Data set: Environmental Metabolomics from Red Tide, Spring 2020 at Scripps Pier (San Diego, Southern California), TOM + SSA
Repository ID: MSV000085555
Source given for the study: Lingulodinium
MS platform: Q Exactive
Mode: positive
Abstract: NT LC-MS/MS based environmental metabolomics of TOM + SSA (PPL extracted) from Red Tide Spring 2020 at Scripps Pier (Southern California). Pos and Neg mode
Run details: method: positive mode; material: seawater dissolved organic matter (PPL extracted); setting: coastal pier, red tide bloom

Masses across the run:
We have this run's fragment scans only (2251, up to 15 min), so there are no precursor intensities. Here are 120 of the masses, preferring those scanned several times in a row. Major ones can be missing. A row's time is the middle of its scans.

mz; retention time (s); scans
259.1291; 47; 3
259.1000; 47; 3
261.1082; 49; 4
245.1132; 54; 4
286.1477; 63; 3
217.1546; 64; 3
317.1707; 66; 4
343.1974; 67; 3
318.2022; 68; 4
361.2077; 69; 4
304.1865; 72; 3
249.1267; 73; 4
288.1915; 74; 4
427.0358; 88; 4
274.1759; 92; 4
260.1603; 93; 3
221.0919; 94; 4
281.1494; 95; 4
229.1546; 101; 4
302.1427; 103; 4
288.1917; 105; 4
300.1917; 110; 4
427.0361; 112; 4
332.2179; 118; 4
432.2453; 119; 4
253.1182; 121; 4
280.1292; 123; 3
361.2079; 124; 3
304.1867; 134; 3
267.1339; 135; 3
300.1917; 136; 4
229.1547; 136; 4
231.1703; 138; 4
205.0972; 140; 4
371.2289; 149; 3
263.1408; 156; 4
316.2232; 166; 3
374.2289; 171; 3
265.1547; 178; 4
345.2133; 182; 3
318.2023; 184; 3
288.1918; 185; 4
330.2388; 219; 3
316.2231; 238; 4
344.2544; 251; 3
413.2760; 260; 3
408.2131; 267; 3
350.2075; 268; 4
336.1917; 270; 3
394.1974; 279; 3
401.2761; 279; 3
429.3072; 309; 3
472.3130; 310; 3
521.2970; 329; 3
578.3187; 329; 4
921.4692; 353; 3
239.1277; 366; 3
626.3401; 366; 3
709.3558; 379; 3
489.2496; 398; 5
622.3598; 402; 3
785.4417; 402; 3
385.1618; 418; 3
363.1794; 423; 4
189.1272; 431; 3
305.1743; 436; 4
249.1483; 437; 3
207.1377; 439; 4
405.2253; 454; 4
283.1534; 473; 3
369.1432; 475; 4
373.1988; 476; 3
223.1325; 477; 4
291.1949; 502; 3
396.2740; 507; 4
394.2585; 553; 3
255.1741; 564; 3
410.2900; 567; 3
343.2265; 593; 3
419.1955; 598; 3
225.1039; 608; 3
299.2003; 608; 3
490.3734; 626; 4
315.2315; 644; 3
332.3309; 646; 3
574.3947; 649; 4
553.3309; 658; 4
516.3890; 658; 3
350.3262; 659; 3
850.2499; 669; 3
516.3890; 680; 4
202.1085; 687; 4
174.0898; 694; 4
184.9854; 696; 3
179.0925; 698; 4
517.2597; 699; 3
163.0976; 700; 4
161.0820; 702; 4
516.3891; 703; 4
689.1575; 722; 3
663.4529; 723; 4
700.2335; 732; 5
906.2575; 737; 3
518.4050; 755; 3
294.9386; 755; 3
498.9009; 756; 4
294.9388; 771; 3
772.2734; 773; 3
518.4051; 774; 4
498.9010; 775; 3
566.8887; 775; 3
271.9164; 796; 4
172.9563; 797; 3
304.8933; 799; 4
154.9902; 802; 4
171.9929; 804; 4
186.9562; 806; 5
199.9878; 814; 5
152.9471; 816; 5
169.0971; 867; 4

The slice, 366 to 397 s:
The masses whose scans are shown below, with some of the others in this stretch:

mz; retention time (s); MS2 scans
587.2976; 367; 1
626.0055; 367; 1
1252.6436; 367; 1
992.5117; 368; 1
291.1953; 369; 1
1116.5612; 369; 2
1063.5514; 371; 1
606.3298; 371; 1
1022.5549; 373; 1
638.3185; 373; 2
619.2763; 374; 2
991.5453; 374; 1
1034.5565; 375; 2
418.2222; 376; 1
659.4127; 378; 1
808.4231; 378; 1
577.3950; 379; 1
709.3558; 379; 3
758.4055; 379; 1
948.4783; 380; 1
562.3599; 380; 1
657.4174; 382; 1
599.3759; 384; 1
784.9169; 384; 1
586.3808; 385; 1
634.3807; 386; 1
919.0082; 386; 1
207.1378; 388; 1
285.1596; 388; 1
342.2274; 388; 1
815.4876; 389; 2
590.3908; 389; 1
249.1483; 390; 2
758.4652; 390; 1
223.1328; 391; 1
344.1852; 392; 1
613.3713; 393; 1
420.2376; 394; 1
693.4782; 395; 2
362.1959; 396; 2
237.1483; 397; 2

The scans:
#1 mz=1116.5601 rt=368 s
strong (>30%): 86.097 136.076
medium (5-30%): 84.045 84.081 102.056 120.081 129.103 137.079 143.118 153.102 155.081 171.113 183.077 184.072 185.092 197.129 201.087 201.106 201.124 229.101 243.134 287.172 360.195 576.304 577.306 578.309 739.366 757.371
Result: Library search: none. No formula scored well. By mass alone: 153.102 C8H13N2O+, 143.118 C7H15N2O+, 136.076 C8H10NO+, 86.097 C5H12N+, 84.081 C5H10N+.

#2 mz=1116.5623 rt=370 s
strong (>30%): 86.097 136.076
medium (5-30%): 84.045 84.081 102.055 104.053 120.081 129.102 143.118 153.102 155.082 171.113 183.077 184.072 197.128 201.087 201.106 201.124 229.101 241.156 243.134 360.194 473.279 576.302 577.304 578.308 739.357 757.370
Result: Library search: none. No formula scored well. By mass alone: 153.102 C8H13N2O+, 143.118 C7H15N2O+, 136.076 C8H10NO+, 86.097 C5H12N+, 84.045 C4H6NO+.

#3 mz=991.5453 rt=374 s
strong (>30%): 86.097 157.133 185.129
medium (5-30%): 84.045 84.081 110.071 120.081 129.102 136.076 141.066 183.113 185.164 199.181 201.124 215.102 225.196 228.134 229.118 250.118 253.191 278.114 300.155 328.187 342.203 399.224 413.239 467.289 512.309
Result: Likely formula C46H74N10O14 ([M+H]+, ion C46H75N10O14+).

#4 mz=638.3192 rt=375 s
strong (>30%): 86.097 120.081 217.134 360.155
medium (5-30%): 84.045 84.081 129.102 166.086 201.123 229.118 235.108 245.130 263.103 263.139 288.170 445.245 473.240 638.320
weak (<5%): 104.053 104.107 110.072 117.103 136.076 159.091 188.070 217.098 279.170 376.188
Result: Likely formula C33H43N5O8 ([M+H]+, ion C33H44N5O8+).

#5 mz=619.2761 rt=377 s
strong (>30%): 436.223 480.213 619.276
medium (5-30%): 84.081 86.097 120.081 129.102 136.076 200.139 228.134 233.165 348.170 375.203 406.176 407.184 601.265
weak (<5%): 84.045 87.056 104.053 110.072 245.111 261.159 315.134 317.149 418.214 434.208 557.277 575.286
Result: Likely formula C33H38N4O8 ([M+H]+, ion C33H39N4O8+). Likely class: Tetrapyrroles and derivatives.

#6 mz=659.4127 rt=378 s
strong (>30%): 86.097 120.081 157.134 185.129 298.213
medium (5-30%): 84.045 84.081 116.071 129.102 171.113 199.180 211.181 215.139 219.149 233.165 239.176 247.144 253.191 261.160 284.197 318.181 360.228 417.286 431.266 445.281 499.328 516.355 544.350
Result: Likely formula C34H54N6O7 ([M+H]+, ion C34H55N6O7+).

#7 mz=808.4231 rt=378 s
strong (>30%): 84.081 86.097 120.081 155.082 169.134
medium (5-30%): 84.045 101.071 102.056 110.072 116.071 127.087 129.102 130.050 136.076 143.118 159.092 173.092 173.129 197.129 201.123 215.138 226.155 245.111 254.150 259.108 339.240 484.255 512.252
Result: Tentative composition C41H58N7O10+.

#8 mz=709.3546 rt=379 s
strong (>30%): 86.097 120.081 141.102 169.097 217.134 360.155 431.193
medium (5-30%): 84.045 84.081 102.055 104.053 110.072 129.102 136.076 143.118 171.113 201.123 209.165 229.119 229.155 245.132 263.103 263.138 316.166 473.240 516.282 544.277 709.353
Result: Likely formula C36H48N6O9 ([M+H]+, ion C36H49N6O9+). Likely class: Polypeptides.

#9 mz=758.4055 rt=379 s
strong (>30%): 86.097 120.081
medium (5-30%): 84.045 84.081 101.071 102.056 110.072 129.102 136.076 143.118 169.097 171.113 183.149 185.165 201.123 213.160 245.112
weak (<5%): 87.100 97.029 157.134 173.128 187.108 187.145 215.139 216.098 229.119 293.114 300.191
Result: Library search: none. No formula scored well. By mass alone: 171.113 C8H15N2O2+, 136.076 C8H10NO+, 86.097 C5H12N+, 84.081 C5H10N+, 84.045 C4H6NO+.

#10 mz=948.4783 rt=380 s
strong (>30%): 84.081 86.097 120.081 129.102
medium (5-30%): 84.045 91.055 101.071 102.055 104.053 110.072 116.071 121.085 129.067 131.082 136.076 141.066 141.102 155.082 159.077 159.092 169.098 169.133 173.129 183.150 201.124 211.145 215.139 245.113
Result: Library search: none. No formula scored well. By mass alone: 136.076 C8H10NO+, 110.072 C5H8N3+, 86.097 C5H12N+, 84.081 C5H10N+, 84.045 C4H6NO+.

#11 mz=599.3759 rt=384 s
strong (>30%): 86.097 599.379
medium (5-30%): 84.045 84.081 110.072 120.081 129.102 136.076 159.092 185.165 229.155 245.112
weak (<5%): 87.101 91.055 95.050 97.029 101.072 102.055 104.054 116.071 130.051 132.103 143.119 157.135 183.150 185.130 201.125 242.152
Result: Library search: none. Tentative formulas, best first: C28H51N6O8+ 0.21. By mass alone: 159.092 C10H11N2+, 136.076 C8H10NO+, 86.097 C5H12N+, 84.081 C5H10N+, 84.045 C4H6NO+.

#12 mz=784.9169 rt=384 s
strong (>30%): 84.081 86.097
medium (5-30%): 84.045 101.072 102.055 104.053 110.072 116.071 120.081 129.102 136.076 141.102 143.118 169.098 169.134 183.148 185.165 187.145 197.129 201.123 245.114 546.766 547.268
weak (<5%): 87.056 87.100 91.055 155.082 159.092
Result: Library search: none. No formula scored well. By mass alone: 169.134 C9H17N2O+, 136.076 C8H10NO+, 86.097 C5H12N+, 84.081 C5H10N+, 84.045 C4H6NO+.

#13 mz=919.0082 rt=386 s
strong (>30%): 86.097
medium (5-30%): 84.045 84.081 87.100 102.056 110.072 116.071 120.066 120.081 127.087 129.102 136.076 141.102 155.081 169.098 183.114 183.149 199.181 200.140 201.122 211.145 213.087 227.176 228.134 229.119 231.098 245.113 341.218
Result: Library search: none. No formula scored well. By mass alone: 136.076 C8H10NO+, 110.072 C5H8N3+, 86.097 C5H12N+, 84.081 C5H10N+, 84.045 C4H6NO+.

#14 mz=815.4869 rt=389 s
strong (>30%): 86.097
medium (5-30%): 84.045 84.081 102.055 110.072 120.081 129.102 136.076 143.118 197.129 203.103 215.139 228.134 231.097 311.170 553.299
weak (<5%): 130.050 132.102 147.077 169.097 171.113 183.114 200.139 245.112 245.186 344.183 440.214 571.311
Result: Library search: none. No formula scored well. By mass alone: 136.076 C8H10NO+, 110.072 C5H8N3+, 86.097 C5H12N+, 84.081 C5H10N+, 84.045 C4H6NO+.

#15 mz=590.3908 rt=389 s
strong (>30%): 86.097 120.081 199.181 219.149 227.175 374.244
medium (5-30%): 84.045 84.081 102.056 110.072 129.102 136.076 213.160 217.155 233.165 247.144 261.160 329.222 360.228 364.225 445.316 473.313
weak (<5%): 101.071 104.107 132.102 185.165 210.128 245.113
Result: Likely formula C31H51N5O6 ([M+H]+, ion C31H52N5O6+).

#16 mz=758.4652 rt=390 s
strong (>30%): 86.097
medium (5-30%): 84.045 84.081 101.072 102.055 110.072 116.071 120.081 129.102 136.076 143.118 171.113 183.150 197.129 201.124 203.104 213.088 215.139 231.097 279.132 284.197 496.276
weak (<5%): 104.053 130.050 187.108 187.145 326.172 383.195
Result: Tentative composition C35H64N7O11+.

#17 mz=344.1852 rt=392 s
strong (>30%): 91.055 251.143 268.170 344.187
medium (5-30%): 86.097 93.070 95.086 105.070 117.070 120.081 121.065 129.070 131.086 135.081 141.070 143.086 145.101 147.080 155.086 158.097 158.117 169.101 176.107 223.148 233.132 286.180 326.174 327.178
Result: Composition C20H26NO4+; not identified further.

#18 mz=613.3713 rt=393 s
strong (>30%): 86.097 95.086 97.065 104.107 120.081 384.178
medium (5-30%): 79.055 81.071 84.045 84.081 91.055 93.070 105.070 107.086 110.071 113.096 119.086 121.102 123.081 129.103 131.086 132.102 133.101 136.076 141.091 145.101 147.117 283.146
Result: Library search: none. No formula scored well. By mass alone: 104.107 C5H14NO+, 97.065 C6H9O+, 95.086 C7H11+, 86.097 C5H12N+, 81.071 C6H9+.

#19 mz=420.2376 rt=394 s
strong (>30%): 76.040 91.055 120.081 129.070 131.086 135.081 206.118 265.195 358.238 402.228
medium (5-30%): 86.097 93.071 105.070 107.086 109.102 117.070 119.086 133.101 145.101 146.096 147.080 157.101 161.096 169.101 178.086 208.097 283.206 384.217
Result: Likely formula C23H33NO6 ([M+H]+, ion C23H34NO6+).

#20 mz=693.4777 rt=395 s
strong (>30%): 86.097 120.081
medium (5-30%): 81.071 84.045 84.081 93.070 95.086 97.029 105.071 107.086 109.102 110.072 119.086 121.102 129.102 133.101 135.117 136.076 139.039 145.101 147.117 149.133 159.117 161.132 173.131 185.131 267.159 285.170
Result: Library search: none. No formula scored well. By mass alone: 121.102 C9H13+, 95.086 C7H11+, 86.097 C5H12N+, 84.081 C5H10N+, 81.071 C6H9+.

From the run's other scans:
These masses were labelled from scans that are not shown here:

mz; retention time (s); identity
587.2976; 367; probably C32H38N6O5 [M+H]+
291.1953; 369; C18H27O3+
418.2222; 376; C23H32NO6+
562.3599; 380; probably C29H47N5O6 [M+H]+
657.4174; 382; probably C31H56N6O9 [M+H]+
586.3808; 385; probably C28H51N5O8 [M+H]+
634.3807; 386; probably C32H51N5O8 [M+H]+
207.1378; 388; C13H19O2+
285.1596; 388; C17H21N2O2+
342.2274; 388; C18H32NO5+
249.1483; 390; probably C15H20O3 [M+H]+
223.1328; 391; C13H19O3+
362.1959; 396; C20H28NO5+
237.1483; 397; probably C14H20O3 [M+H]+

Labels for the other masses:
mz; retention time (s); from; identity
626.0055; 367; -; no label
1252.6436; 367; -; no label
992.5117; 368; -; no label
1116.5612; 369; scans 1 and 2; no label
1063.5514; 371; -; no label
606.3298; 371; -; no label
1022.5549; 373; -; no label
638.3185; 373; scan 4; probably C33H43N5O8 [M+H]+
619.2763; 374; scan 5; probably C33H38N4O8 [M+H]+
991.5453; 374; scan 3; probably C46H74N10O14 [M+H]+
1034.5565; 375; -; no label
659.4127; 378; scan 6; probably C34H54N6O7 [M+H]+
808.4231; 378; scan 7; tentatively C41H58N7O10+
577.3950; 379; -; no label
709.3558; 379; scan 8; probably C36H48N6O9 [M+H]+
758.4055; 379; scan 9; no label
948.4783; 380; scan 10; no label
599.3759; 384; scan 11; no label
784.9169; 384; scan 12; no label
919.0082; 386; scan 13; no label
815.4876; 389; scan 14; no label
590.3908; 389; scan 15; probably C31H51N5O6 [M+H]+
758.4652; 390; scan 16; tentatively C35H64N7O11+
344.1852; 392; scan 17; C20H26NO4+
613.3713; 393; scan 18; no label
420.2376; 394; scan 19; probably C23H33NO6 [M+H]+
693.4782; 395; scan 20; no label